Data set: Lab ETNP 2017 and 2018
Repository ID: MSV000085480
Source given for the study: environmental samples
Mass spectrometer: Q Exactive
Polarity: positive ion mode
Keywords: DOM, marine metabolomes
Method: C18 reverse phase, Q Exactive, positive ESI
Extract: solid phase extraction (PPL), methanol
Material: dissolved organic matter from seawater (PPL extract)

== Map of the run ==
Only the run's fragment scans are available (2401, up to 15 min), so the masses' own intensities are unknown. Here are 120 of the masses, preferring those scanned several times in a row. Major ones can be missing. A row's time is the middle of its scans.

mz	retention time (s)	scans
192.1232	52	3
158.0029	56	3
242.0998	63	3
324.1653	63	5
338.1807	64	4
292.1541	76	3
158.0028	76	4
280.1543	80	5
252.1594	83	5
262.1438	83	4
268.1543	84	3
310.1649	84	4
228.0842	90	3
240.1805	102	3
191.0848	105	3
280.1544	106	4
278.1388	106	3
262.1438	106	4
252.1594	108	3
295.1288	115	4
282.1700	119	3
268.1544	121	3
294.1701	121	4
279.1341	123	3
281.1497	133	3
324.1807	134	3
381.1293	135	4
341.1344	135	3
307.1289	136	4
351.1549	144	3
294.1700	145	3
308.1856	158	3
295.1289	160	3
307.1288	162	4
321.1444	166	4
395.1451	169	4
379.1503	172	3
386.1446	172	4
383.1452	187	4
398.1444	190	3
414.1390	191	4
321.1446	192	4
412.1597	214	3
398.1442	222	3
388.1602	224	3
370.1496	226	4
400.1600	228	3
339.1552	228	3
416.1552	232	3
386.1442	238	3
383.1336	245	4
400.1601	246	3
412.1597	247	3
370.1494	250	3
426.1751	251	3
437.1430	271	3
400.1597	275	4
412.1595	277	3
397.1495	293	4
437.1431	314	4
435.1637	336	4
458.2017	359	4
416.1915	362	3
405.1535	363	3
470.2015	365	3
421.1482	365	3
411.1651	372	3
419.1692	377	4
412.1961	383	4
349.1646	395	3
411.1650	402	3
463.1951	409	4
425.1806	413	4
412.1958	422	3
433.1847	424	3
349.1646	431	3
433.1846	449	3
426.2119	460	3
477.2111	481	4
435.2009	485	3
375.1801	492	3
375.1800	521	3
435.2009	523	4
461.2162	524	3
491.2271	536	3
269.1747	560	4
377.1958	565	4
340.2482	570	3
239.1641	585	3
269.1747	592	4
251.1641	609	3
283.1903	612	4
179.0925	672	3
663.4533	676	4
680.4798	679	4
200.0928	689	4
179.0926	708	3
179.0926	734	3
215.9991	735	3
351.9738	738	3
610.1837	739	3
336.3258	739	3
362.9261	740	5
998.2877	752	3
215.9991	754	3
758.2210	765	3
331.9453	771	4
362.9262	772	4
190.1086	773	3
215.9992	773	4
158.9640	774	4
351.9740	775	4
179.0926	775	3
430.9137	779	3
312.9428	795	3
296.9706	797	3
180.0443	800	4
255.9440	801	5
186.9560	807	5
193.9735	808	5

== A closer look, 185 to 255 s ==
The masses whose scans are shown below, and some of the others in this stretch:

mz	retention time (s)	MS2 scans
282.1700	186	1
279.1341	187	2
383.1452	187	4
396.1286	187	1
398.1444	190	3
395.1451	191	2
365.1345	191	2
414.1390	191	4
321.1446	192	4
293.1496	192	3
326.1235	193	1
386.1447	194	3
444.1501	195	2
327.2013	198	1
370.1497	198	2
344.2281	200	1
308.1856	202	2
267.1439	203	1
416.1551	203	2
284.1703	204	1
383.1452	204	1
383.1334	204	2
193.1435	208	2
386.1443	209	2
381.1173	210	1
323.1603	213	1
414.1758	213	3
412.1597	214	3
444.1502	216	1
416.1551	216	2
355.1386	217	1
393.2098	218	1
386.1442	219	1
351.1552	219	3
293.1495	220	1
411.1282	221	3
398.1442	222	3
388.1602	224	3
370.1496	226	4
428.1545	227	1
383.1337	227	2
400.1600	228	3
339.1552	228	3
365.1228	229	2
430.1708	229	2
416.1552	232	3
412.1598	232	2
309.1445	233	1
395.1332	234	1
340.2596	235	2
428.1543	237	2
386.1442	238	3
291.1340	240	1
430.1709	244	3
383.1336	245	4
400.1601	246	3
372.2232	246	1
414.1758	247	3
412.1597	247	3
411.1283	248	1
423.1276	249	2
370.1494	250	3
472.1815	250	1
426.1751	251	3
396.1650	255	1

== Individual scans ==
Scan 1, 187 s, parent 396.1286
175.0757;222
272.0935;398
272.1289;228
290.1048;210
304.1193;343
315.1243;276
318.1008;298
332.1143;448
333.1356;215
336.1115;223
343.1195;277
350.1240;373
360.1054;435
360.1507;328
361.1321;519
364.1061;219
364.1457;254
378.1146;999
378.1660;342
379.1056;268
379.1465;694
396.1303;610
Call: Ion formula probably C18H22NO9+. This ion alone may not settle the call.

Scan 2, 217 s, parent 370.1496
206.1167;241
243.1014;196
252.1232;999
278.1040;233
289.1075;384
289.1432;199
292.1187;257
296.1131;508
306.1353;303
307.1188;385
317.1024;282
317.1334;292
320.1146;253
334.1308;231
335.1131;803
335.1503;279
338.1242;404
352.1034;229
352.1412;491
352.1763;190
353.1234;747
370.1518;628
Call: Composition C17H24NO8+; not identified further. Estimated probability 0.99.
Fragment ions:
  370.1518 = C17H24NO8+ (precursor)
  353.1234 = C17H21O8+ (loss of NH3)
  338.1242 = C16H20NO7+ (loss of CH4O)
  335.1131 = C17H19O7+ (loss of H2O + NH3)
  317.1024 = C17H17O6+ (loss of 2 H2O + NH3)
  296.1131 = C14H18NO6+ (loss of C3H6O2)
  292.1187 = C15H18NO5+ (loss of C2H6O3)
  289.1075 = C16H17O5+
  252.1232 = C13H18NO4+ (loss of C4H6O4)
  243.1014 = C15H15O3+
  206.1167 = C12H16NO2+ (loss of C5H8O6)

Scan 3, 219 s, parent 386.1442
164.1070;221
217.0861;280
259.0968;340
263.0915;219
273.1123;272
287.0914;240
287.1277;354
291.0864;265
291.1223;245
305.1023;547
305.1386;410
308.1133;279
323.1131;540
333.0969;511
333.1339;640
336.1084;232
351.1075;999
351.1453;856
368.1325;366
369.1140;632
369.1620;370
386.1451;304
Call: Composition C17H24NO9+; not identified further. Estimated probability 0.98.
Fragment ions:
  386.1451 = C17H24NO9+ (precursor)
  351.1075 = C17H19O8+ (loss of H2O + NH3)
  336.1084 = C16H18NO7+
  333.0969 = C17H17O7+ (loss of 2 H2O + NH3)
  323.1131 = C16H19O7+ (loss of CH5NO2)
  308.1133 = C15H18NO6+ (loss of C2H6O3)
  305.1023 = C16H17O6+
  291.1223 = C16H19O5+ (loss of CH5NO4)
  291.0864 = C15H15O6+
  287.0914 = C16H15O5+
  273.1123 = C16H17O4+
  263.0915 = C14H15O5+ (loss of C3H9NO4)
  259.0968 = C15H15O4+
  217.0861 = C13H13O3+ (loss of C4H11NO6)
  164.1070 = C10H14NO+

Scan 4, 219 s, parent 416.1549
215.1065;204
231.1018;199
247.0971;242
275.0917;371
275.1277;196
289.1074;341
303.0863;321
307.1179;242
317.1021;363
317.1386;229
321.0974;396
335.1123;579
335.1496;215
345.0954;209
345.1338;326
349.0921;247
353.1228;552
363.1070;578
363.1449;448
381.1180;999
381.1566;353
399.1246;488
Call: Ion C18H26NO10+, likely [M+NH4]+ of C18H22O10; structure open. Estimated probability 0.97.
Fragment ions:
  381.1180 = C18H21O9+ (loss of H2O + NH3)
  363.1070 = C18H19O8+ (loss of 2 H2O + NH3)
  353.1228 = C17H21O8+ (loss of CH5NO2)
  349.0921 = C17H17O8+
  335.1123 = C17H19O7+
  321.0974 = C16H17O7+
  317.1021 = C17H17O6+
  307.1179 = C16H19O6+ (loss of C2H7NO4)
  303.0863 = C16H15O6+
  289.1074 = C16H17O5+
  275.1277 = C16H19O4+ (loss of C2H7NO6)
  275.0917 = C15H15O5+
  247.0971 = C14H15O4+ (loss of C4H11NO6)
  231.1018 = C14H15O3+ (loss of C4H11NO7)
  215.1065 = C14H15O2+

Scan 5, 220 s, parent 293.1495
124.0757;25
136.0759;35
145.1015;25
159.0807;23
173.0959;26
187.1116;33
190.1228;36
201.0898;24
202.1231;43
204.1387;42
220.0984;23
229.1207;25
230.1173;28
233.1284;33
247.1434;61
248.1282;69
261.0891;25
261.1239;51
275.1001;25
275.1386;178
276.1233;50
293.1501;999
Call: Composition C15H21N2O4+; not identified further. Estimated probability 0.99.
Fragment ions:
  293.1501 = C15H21N2O4+ (precursor)
  276.1233 = C15H18NO4+ (loss of NH3)
  275.1386 = C15H19N2O3+ (loss of H2O)
  261.1239 = C14H17N2O3+ (loss of CH4O)
  248.1282 = C14H18NO3+ (loss of CH3NO)
  247.1434 = C14H19N2O2+ (loss of CH2O2)
  233.1284 = C13H17N2O2+ (loss of C2H4O2)
  230.1173 = C14H16NO2+ (loss of CH5NO2)
  204.1387 = C13H18NO+ (loss of C2H3NO3)
  202.1231 = C13H16NO+ (loss of C2H5NO3)
  190.1228 = C12H16NO+ (loss of C3H5NO3)
  187.1116 = C13H15O+ (loss of C2H6N2O3)
  173.0959 = C12H13O+ (loss of C3H8N2O3)
  159.0807 = C11H11O+ (loss of C4H10N2O3)
  145.1015 = C11H13+ (loss of C4H8N2O4)
  136.0759 = C8H10NO+ (loss of C7H11NO3)
  124.0757 = C7H10NO+ (loss of C8H11NO3)

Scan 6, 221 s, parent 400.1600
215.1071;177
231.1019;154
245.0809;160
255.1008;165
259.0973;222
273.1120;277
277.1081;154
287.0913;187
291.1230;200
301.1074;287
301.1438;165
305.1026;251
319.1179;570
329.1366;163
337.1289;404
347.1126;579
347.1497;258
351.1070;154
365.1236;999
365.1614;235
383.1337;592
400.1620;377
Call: Composition C18H26NO9+; not identified further. Estimated probability 1.00.
Fragment ions:
  400.1620 = C18H26NO9+ (precursor)
  383.1337 = C18H23O9+ (loss of NH3)
  365.1236 = C18H21O8+ (loss of H2O + NH3)
  351.1070 = C17H19O8+
  347.1126 = C18H19O7+ (loss of 2 H2O + NH3)
  337.1289 = C17H21O7+ (loss of CH5NO2)
  319.1179 = C17H19O6+
  305.1026 = C16H17O6+
  301.1074 = C17H17O5+
  291.1230 = C16H19O5+ (loss of C2H7NO4)
  287.0913 = C16H15O5+
  277.1081 = C15H17O5+ (loss of C3H9NO4)
  273.1120 = C16H17O4+
  259.0973 = C15H15O4+
  255.1008 = C16H15O3+
  231.1019 = C14H15O3+ (loss of C4H11NO6)
  215.1071 = C14H15O2+ (loss of C4H11NO7)

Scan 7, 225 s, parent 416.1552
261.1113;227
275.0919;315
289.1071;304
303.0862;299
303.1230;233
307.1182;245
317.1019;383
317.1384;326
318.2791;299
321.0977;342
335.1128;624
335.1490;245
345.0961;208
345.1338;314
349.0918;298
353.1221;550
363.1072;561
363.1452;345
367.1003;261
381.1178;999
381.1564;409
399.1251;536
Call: Ion C18H26NO10+, likely [M+NH4]+ of C18H22O10; structure open. Estimated probability 0.96.
Fragment ions:
  381.1178 = C18H21O9+ (loss of H2O + NH3)
  363.1072 = C18H19O8+ (loss of 2 H2O + NH3)
  349.0918 = C17H17O8+
  345.0961 = C18H17O7+
  335.1128 = C17H19O7+
  321.0977 = C16H17O7+
  317.1019 = C17H17O6+
  307.1182 = C16H19O6+ (loss of C2H7NO4)
  303.1230 = C17H19O5+
  303.0862 = C16H15O6+
  289.1071 = C16H17O5+
  275.0919 = C15H15O5+
  261.1113 = C15H17O4+ (loss of C3H9NO6)

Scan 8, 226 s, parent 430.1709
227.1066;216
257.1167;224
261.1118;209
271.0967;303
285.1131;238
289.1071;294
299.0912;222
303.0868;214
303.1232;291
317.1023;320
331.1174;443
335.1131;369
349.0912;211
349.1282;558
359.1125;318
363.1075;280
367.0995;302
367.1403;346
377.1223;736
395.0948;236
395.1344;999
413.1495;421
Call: Ion C19H28NO10+, likely [M+NH4]+ of C19H24O10; structure open. Estimated probability 0.92.
Fragment ions:
  395.1344 = C19H23O9+ (loss of H2O + NH3)
  377.1223 = C19H21O8+ (loss of 2 H2O + NH3)
  363.1075 = C18H19O8+
  359.1125 = C19H19O7+
  349.1282 = C18H21O7+
  349.0912 = C17H17O8+
  335.1131 = C17H19O7+
  331.1174 = C18H19O6+
  317.1023 = C17H17O6+
  303.1232 = C17H19O5+
  303.0868 = C16H15O6+
  299.0912 = C17H15O5+
  289.1071 = C16H17O5+
  285.1131 = C17H17O4+
  271.0967 = C16H15O4+
  261.1118 = C15H17O4+ (loss of C4H11NO6)
  257.1167 = C16H17O3+
  227.1066 = C15H15O2+

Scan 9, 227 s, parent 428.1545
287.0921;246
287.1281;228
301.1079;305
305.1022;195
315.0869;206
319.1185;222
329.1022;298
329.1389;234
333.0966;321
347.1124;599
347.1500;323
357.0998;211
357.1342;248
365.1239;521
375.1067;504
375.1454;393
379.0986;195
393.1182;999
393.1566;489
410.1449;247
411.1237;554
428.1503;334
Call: Composition C19H26NO10+; not identified further. Estimated probability 0.99.
Fragment ions:
  428.1503 = C19H26NO10+ (precursor)
  410.1449 = C19H24NO9+ (loss of H2O)
  393.1182 = C19H21O9+ (loss of H2O + NH3)
  375.1067 = C19H19O8+ (loss of 2 H2O + NH3)
  365.1239 = C18H21O8+ (loss of CH5NO2)
  347.1124 = C18H19O7+
  333.0966 = C17H17O7+
  329.1022 = C18H17O6+
  319.1185 = C17H19O6+ (loss of C2H7NO4)
  315.0869 = C17H15O6+
  305.1022 = C16H17O6+ (loss of C3H9NO4)
  301.1079 = C17H17O5+
  287.1281 = C17H19O4+ (loss of C2H7NO6)
  287.0921 = C16H15O5+

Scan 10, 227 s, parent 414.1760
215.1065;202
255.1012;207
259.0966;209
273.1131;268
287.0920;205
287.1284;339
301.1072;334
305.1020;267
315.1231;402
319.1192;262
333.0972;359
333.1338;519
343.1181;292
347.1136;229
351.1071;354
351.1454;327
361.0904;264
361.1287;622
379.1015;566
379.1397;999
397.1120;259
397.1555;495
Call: Composition C19H28NO9+; not identified further. Estimated probability 1.00.
Fragment ions:
  379.1397 = C19H23O8+ (loss of H2O + NH3)
  361.1287 = C19H21O7+ (loss of 2 H2O + NH3)
  351.1071 = C17H19O8+
  347.1136 = C18H19O7+
  343.1181 = C19H19O6+
  333.1338 = C18H21O6+
  333.0972 = C17H17O7+
  315.1231 = C18H19O5+
  305.1020 = C16H17O6+
  301.1072 = C17H17O5+
  287.1284 = C17H19O4+
  287.0920 = C16H15O5+
  273.1131 = C16H17O4+
  255.1012 = C16H15O3+
  215.1065 = C14H15O2+ (loss of C5H13NO7)

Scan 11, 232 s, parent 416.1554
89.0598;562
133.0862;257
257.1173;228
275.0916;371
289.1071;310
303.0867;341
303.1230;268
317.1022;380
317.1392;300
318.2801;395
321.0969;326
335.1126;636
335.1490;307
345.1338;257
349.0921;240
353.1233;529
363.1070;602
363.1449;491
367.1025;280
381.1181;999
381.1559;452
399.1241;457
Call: Ion C18H26NO10+, likely [M+NH4]+ of C18H22O10; structure open. Estimated probability 0.94.
Fragment ions:
  381.1181 = C18H21O9+ (loss of H2O + NH3)
  367.1025 = C17H19O9+
  363.1070 = C18H19O8+ (loss of 2 H2O + NH3)
  353.1233 = C17H21O8+ (loss of CH5NO2)
  349.0921 = C17H17O8+
  335.1126 = C17H19O7+
  321.0969 = C16H17O7+
  317.1022 = C17H17O6+
  303.1230 = C17H19O5+
  303.0867 = C16H15O6+
  289.1071 = C16H17O5+
  275.0916 = C15H15O5+
  257.1173 = C16H17O3+
  133.0862 = C6H13O3+
  89.0598 = C4H9O2+

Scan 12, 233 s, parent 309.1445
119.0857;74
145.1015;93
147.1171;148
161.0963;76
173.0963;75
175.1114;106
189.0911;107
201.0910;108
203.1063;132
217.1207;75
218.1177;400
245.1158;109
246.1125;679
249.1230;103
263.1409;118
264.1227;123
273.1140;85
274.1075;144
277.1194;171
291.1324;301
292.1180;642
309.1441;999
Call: Composition C15H21N2O5+; not identified further. Estimated probability 0.99.
Fragment ions:
  309.1441 = C15H21N2O5+ (precursor)
  292.1180 = C15H18NO5+ (loss of NH3)
  274.1075 = C15H16NO4+ (loss of H2O + NH3)
  264.1227 = C14H18NO4+ (loss of CH3NO)
  249.1230 = C13H17N2O3+ (loss of C2H4O2)
  246.1125 = C14H16NO3+ (loss of CH5NO2)
  218.1177 = C13H16NO2+ (loss of C2H5NO3)
  203.1063 = C13H15O2+ (loss of C2H6N2O3)
  201.0910 = C13H13O2+ (loss of C2H8N2O3)
  189.0911 = C12H13O2+ (loss of C3H8N2O3)
  175.1114 = C12H15O+ (loss of C3H6N2O4)
  173.0963 = C12H13O+ (loss of C3H8N2O4)
  161.0963 = C11H13O+ (loss of C4H8N2O4)
  147.1171 = C11H15+ (loss of C4H6N2O5)
  145.1015 = C11H13+ (loss of C4H8N2O5)
  119.0857 = C9H11+ (loss of C6H10N2O5)

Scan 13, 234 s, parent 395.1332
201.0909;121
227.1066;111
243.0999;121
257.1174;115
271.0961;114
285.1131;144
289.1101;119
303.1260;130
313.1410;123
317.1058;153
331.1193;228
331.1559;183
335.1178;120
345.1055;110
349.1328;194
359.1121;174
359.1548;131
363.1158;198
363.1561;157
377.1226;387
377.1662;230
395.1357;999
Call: Ion C19H23O9+, likely [M+H]+ of C19H22O9; structure open. Estimated probability 0.90.
Fragment ions:
  395.1357 = C19H23O9+ (precursor)
  377.1226 = C19H21O8+ (loss of H2O)
  359.1121 = C19H19O7+ (loss of 2 H2O)
  285.1131 = C17H17O4+ (loss of C2H6O5)
  271.0961 = C16H15O4+ (loss of C3H8O5)
  257.1174 = C16H17O3+ (loss of C3H6O6)
  227.1066 = C15H15O2+ (loss of C4H8O7)
  201.0909 = C13H13O2+ (loss of C6H10O7)

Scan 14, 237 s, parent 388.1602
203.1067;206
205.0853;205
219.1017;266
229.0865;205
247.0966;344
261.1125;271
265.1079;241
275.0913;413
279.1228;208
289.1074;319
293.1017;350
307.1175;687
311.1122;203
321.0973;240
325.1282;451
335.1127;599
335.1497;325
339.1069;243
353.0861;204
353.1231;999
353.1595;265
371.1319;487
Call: Ion C17H26NO9+, likely [M+NH4]+ of C17H22O9; structure open. Estimated probability 0.97. Class: Prenol lipids.
Fragment ions:
  353.1231 = C17H21O8+ (loss of H2O + NH3)
  339.1069 = C16H19O8+
  335.1127 = C17H19O7+ (loss of 2 H2O + NH3)
  325.1282 = C16H21O7+ (loss of CH5NO2)
  321.0973 = C16H17O7+
  311.1122 = C15H19O7+ (loss of C2H7NO2)
  307.1175 = C16H19O6+
  293.1017 = C15H17O6+
  289.1074 = C16H17O5+
  279.1228 = C15H19O5+ (loss of C2H7NO4)
  275.0913 = C15H15O5+
  265.1079 = C14H17O5+ (loss of C3H9NO4)
  261.1125 = C15H17O4+
  247.0966 = C14H15O4+
  229.0865 = C14H13O3+
  219.1017 = C13H15O3+ (loss of C4H11NO6)
  205.0853 = C12H13O3+ (loss of C5H13NO6)
  203.1067 = C13H15O2+ (loss of C4H11NO7)

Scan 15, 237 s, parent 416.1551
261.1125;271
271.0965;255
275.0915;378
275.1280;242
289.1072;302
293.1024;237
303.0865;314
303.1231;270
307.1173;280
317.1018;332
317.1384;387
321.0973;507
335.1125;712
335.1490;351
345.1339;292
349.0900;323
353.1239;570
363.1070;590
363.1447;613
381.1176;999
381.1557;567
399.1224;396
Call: Ion C18H26NO10+, likely [M+NH4]+ of C18H22O10; structure open. Estimated probability 0.95.
Fragment ions:
  381.1176 = C18H21O9+ (loss of H2O + NH3)
  363.1070 = C18H19O8+ (loss of 2 H2O + NH3)
  353.1239 = C17H21O8+ (loss of CH5NO2)
  335.1125 = C17H19O7+
  321.0973 = C16H17O7+
  317.1018 = C17H17O6+
  307.1173 = C16H19O6+ (loss of C2H7NO4)
  303.1231 = C17H19O5+
  303.0865 = C16H15O6+
  293.1024 = C15H17O6+ (loss of C3H9NO4)
  289.1072 = C16H17O5+
  275.1280 = C16H19O4+ (loss of C2H7NO6)
  275.0915 = C15H15O5+
  271.0965 = C16H15O4+
  261.1125 = C15H17O4+ (loss of C3H9NO6)

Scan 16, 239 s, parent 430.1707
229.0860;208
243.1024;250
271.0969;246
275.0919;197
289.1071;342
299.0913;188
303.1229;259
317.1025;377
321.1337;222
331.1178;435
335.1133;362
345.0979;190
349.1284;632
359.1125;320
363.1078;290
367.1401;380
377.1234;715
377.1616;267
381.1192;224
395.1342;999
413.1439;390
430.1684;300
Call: Ion C19H28NO10+, likely [M+NH4]+ of C19H24O10; structure open. Estimated probability 0.93.
Fragment ions:
  430.1684 = C19H28NO10+ (precursor)
  413.1439 = C19H25O10+ (loss of NH3)
  395.1342 = C19H23O9+ (loss of H2O + NH3)
  377.1234 = C19H21O8+ (loss of 2 H2O + NH3)
  363.1078 = C18H19O8+
  359.1125 = C19H19O7+
  349.1284 = C18H21O7+
  345.0979 = C18H17O7+
  335.1133 = C17H19O7+
  331.1178 = C18H19O6+
  321.1337 = C17H21O6+ (loss of C2H7NO4)
  317.1025 = C17H17O6+
  303.1229 = C17H19O5+
  299.0913 = C17H15O5+
  289.1071 = C16H17O5+
  271.0969 = C16H15O4+
  229.0860 = C14H13O3+

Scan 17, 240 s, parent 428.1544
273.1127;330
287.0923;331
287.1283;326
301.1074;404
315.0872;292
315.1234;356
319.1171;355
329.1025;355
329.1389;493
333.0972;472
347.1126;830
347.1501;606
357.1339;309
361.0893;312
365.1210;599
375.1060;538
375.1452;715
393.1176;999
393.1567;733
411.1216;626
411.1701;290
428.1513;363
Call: Ion C19H26NO10+, likely [M+NH4]+ of C19H22O10; structure open. Estimated probability 0.95.
Fragment ions:
  428.1513 = C19H26NO10+ (precursor)
  393.1176 = C19H21O9+ (loss of H2O + NH3)
  347.1126 = C18H19O7+
  333.0972 = C17H17O7+
  329.1025 = C18H17O6+
  319.1171 = C17H19O6+ (loss of C2H7NO4)
  315.1234 = C18H19O5+
  315.0872 = C17H15O6+
  301.1074 = C17H17O5+
  287.1283 = C17H19O4+ (loss of C2H7NO6)
  287.0923 = C16H15O5+
  273.1127 = C16H17O4+ (loss of C3H9NO6)

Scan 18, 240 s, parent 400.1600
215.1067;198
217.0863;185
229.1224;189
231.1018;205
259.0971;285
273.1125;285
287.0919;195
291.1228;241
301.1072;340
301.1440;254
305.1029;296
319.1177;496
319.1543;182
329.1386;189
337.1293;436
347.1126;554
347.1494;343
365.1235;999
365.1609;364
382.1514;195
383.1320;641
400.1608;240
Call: Ion C18H26NO9+, likely [M+NH4]+ of C18H22O9; structure open. Estimated probability 0.97.
Fragment ions:
  400.1608 = C18H26NO9+ (precursor)
  365.1235 = C18H21O8+ (loss of H2O + NH3)
  347.1126 = C18H19O7+ (loss of 2 H2O + NH3)
  319.1177 = C17H19O6+
  305.1029 = C16H17O6+
  301.1072 = C17H17O5+
  291.1228 = C16H19O5+ (loss of C2H7NO4)
  287.0919 = C16H15O5+
  273.1125 = C16H17O4+
  259.0971 = C15H15O4+
  231.1018 = C14H15O3+ (loss of C4H11NO6)
  229.1224 = C15H17O2+ (loss of C3H9NO7)
  217.0863 = C13H13O3+ (loss of C5H13NO6)
  215.1067 = C14H15O2+ (loss of C4H11NO7)

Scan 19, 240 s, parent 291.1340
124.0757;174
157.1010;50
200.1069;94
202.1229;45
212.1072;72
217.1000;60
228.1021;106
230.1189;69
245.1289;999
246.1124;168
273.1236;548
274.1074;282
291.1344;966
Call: Composition C15H19N2O4+; not identified further. Estimated probability 1.00.
Fragment ions:
  291.1344 = C15H19N2O4+ (precursor)
  274.1074 = C15H16NO4+ (loss of NH3)
  273.1236 = C15H17N2O3+ (loss of H2O)
  246.1124 = C14H16NO3+ (loss of CH3NO)
  245.1289 = C14H17N2O2+ (loss of CH2O2)
  228.1021 = C14H14NO2+ (loss of CH5NO2)
  212.1072 = C14H14NO+ (loss of CH5NO3)
  202.1229 = C13H16NO+ (loss of C2H3NO3)
  200.1069 = C13H14NO+ (loss of C2H5NO3)
  157.1010 = C12H13+ (loss of C3H6N2O4)
  124.0757 = C7H10NO+ (loss of C8H9NO3)

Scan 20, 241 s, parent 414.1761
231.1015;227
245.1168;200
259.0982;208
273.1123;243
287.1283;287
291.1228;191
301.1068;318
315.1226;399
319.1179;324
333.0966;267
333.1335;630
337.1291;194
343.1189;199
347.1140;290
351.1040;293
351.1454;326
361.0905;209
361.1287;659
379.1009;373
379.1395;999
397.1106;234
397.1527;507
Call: Ion C19H28NO9+, likely [M+NH4]+ of C19H24O9; structure open. Estimated probability 0.95.
Fragment ions:
  379.1395 = C19H23O8+ (loss of H2O + NH3)
  361.1287 = C19H21O7+ (loss of 2 H2O + NH3)
  337.1291 = C17H21O7+ (loss of C2H7NO2)
  333.1335 = C18H21O6+
  333.0966 = C17H17O7+
  319.1179 = C17H19O6+
  315.1226 = C18H19O5+
  301.1068 = C17H17O5+
  291.1228 = C16H19O5+ (loss of C3H9NO4)
  287.1283 = C17H19O4+
  273.1123 = C16H17O4+
  245.1168 = C15H17O3+ (loss of C4H11NO6)
  231.1015 = C14H15O3+ (loss of C5H13NO6)

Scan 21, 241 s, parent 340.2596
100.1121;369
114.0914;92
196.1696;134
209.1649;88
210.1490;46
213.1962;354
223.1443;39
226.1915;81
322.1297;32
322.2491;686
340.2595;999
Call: Ion C18H34N3O3+, likely [M+H]+ of C18H33N3O3; structure open. Estimated probability 0.92. Class: Lactams.
Fragment ions:
  340.2595 = C18H34N3O3+ (precursor)
  322.2491 = C18H32N3O2+ (loss of H2O)
  226.1915 = C12H24N3O+ (loss of C6H10O2)
  223.1443 = C12H19N2O2+ (loss of C6H15NO)
  213.1962 = C12H25N2O+ (loss of C6H9NO2)
  210.1490 = C12H20NO2+ (loss of C6H14N2O)
  209.1649 = C12H21N2O+ (loss of C6H13NO2)
  196.1696 = C12H22NO+ (loss of C6H12N2O2)
  114.0914 = C6H12NO+
  100.1121 = C6H14N+
Candidates for C18H33N3O3 [M+H]+, with the chance of each:
  O=C1CCCCCNC(=O)CCCCC(=O)NCCCCCCN1 (in silico) (17%)
  O=C1CCCCCNC(=O)CCCCCNC(=O)CCCCCN1 (12%)
  not listed (71%)

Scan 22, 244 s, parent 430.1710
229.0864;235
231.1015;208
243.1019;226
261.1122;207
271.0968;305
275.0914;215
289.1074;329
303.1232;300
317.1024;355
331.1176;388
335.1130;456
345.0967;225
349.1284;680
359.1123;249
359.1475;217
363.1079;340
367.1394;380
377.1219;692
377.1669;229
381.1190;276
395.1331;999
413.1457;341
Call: Ion C19H28NO10+, likely [M+NH4]+ of C19H24O10; structure open. Estimated probability 0.96.
Fragment ions:
  395.1331 = C19H23O9+ (loss of H2O + NH3)
  381.1190 = C18H21O9+
  367.1394 = C18H23O8+ (loss of CH5NO2)
  363.1079 = C18H19O8+
  359.1123 = C19H19O7+
  349.1284 = C18H21O7+
  345.0967 = C18H17O7+
  335.1130 = C17H19O7+
  331.1176 = C18H19O6+
  317.1024 = C17H17O6+
  303.1232 = C17H19O5+
  289.1074 = C16H17O5+
  271.0968 = C16H15O4+
  261.1122 = C15H17O4+ (loss of C4H11NO6)
  231.1015 = C14H15O3+ (loss of C5H13NO7)
  229.0864 = C14H13O3+

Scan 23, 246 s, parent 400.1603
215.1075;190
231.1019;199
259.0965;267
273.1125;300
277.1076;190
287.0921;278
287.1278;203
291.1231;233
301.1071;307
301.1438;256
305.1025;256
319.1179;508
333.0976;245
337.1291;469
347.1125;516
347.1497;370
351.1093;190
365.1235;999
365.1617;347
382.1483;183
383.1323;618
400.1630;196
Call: Ion C18H26NO9+, likely [M+NH4]+ of C18H22O9; structure open. Estimated probability 0.96.
Fragment ions:
  400.1630 = C18H26NO9+ (precursor)
  365.1235 = C18H21O8+ (loss of H2O + NH3)
  347.1125 = C18H19O7+ (loss of 2 H2O + NH3)
  337.1291 = C17H21O7+ (loss of CH5NO2)
  333.0976 = C17H17O7+
  319.1179 = C17H19O6+
  305.1025 = C16H17O6+
  301.1071 = C17H17O5+
  291.1231 = C16H19O5+ (loss of C2H7NO4)
  287.1278 = C17H19O4+
  287.0921 = C16H15O5+
  277.1076 = C15H17O5+ (loss of C3H9NO4)
  273.1125 = C16H17O4+
  259.0965 = C15H15O4+
  231.1019 = C14H15O3+ (loss of C4H11NO6)
  215.1075 = C14H15O2+ (loss of C4H11NO7)

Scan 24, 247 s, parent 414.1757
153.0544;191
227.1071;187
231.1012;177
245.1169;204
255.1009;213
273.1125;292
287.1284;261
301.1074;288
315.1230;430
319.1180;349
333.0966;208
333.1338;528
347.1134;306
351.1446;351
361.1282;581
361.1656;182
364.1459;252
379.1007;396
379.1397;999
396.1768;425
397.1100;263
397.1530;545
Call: Ion C19H28NO9+, likely [M+NH4]+ of C19H24O9; structure open. Estimated probability 0.97.
Fragment ions:
  379.1397 = C19H23O8+ (loss of H2O + NH3)
  361.1282 = C19H21O7+ (loss of 2 H2O + NH3)
  351.1446 = C18H23O7+ (loss of CH5NO2)
  347.1134 = C18H19O7+
  333.1338 = C18H21O6+
  333.0966 = C17H17O7+
  319.1180 = C17H19O6+
  315.1230 = C18H19O5+
  301.1074 = C17H17O5+
  287.1284 = C17H19O4+
  273.1125 = C16H17O4+
  255.1009 = C16H15O3+
  245.1169 = C15H17O3+ (loss of C4H11NO6)
  231.1012 = C14H15O3+ (loss of C5H13NO6)
  227.1071 = C15H15O2+
  153.0544 = C8H9O3+

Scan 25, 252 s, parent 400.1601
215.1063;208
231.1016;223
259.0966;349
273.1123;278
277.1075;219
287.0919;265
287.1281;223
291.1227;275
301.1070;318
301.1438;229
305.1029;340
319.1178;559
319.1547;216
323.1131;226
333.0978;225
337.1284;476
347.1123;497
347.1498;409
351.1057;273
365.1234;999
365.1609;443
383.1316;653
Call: Ion C18H26NO9+, likely [M+NH4]+ of C18H22O9; structure open. Estimated probability 0.98.
Fragment ions:
  365.1234 = C18H21O8+ (loss of H2O + NH3)
  347.1123 = C18H19O7+ (loss of 2 H2O + NH3)
  337.1284 = C17H21O7+ (loss of CH5NO2)
  333.0978 = C17H17O7+
  323.1131 = C16H19O7+ (loss of C2H7NO2)
  319.1178 = C17H19O6+
  305.1029 = C16H17O6+
  301.1070 = C17H17O5+
  291.1227 = C16H19O5+ (loss of C2H7NO4)
  287.1281 = C17H19O4+
  287.0919 = C16H15O5+
  277.1075 = C15H17O5+ (loss of C3H9NO4)
  273.1123 = C16H17O4+
  259.0966 = C15H15O4+
  231.1016 = C14H15O3+ (loss of C4H11NO6)
  215.1063 = C14H15O2+ (loss of C4H11NO7)

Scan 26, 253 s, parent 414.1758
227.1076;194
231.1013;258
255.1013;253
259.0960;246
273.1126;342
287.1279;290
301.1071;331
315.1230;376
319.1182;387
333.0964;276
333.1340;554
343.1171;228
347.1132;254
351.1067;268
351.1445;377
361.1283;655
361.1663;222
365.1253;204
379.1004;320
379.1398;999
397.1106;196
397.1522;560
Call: Ion C19H28NO9+, likely [M+NH4]+ of C19H24O9; structure open. Estimated probability 0.96.
Fragment ions:
  379.1398 = C19H23O8+ (loss of H2O + NH3)
  361.1283 = C19H21O7+ (loss of 2 H2O + NH3)
  351.1445 = C18H23O7+ (loss of CH5NO2)
  351.1067 = C17H19O8+
  347.1132 = C18H19O7+
  343.1171 = C19H19O6+
  333.1340 = C18H21O6+
  333.0964 = C17H17O7+
  319.1182 = C17H19O6+
  315.1230 = C18H19O5+
  301.1071 = C17H17O5+
  287.1279 = C17H19O4+
  273.1126 = C16H17O4+
  255.1013 = C16H15O3+
  231.1013 = C14H15O3+ (loss of C5H13NO6)
  227.1076 = C15H15O2+

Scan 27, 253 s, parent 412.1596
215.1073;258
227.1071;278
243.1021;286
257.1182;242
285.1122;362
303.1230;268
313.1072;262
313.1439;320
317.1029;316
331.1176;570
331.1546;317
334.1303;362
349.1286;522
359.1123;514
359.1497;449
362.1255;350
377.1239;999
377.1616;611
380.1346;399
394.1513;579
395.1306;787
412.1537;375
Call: Composition C19H26NO9+; not identified further. Estimated probability 0.98.
Fragment ions:
  380.1346 = C18H22NO8+ (loss of CH4O)
  377.1239 = C19H21O8+ (loss of H2O + NH3)
  359.1123 = C19H19O7+ (loss of 2 H2O + NH3)
  349.1286 = C18H21O7+ (loss of CH5NO2)
  331.1176 = C18H19O6+
  317.1029 = C17H17O6+
  313.1072 = C18H17O5+
  303.1230 = C17H19O5+ (loss of C2H7NO4)
  285.1122 = C17H17O4+
  257.1182 = C16H17O3+ (loss of C3H9NO6)
  243.1021 = C15H15O3+ (loss of C4H11NO6)
  227.1071 = C15H15O2+ (loss of C4H11NO7)
  215.1073 = C14H15O2+ (loss of C5H11NO7)

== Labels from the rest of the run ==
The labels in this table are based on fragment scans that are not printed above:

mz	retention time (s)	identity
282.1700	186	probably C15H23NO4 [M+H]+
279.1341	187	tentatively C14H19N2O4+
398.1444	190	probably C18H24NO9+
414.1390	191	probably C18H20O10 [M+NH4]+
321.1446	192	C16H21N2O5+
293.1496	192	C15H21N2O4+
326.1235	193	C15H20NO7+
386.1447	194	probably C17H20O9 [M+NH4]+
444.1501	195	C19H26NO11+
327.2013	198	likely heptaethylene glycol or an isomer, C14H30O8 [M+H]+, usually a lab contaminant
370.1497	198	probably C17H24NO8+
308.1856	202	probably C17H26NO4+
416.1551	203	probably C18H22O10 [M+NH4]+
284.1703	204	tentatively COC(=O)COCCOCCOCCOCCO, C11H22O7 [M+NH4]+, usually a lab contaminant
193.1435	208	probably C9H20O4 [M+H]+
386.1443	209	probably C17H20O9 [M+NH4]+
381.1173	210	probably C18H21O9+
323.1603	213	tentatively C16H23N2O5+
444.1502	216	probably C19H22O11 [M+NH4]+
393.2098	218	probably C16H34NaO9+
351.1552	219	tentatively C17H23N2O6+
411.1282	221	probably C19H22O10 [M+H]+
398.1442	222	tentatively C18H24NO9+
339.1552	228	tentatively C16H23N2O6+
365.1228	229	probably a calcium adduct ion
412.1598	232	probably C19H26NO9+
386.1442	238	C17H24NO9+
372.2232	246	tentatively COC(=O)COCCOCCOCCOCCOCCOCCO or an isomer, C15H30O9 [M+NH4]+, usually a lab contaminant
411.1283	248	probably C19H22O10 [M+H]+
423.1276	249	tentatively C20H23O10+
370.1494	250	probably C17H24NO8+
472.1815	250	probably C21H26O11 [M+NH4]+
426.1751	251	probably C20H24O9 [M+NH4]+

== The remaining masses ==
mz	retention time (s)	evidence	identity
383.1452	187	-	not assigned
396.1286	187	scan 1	tentatively C18H22NO9+
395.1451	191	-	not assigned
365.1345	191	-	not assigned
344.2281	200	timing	probably [M+NH4]+ of the molecule that gives 327.2013 (likely heptaethylene glycol or an isomer), usually a lab contaminant
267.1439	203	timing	probably [M+H]+ of the molecule that gives 284.1703 (tentatively COC(=O)COCCOCCOCCOCCO), usually a lab contaminant
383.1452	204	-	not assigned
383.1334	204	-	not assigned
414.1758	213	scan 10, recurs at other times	C19H28NO9+ (perhaps background, or a peak's tail)
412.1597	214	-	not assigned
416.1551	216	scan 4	probably C18H22O10 [M+NH4]+
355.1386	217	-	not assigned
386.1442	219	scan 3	C17H24NO9+
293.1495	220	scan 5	C15H21N2O4+
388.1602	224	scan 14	probably C17H22O9 [M+NH4]+
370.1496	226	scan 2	C17H24NO8+
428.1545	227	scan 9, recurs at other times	C19H26NO10+ (perhaps background, or a peak's tail)
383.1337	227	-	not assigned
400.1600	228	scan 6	C18H26NO9+
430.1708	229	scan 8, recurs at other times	probably C19H24O10 [M+NH4]+ (perhaps background, or a peak's tail)
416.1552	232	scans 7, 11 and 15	probably C18H22O10 [M+NH4]+
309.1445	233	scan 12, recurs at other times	C15H21N2O5+ (perhaps background, or a peak's tail)
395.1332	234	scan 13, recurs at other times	probably C19H22O9 [M+H]+ (perhaps background, or a peak's tail)
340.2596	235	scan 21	probably C18H33N3O3 [M+H]+
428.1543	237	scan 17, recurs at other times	probably C19H22O10 [M+NH4]+ (perhaps background, or a peak's tail)
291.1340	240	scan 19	C15H19N2O4+
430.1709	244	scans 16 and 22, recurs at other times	probably C19H24O10 [M+NH4]+ (perhaps background, or a peak's tail)
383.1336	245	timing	probably [M+H]+ of the molecule that gives 400.1601 (C18H22O9)
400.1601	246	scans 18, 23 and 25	probably C18H22O9 [M+NH4]+
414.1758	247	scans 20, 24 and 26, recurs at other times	probably C19H24O9 [M+NH4]+ (perhaps background, or a peak's tail)
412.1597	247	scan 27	C19H26NO9+
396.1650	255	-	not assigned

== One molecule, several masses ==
- At 198 s, 2 masses probably come from one molecule, likely heptaethylene glycol or an isomer (C14H30O8), usually a lab contaminant: 327.2013 [M+H]+ and 344.2281 [M+NH4]+.
- At 204 s, 2 masses probably come from one molecule, tentatively COC(=O)COCCOCCOCCOCCO (C11H22O7), usually a lab contaminant: 284.1703 [M+NH4]+ and 267.1439 [M+H]+.
- At 246 s, 2 masses probably come from one molecule, C18H22O9: 400.1601 [M+NH4]+ and 383.1336 [M+H]+.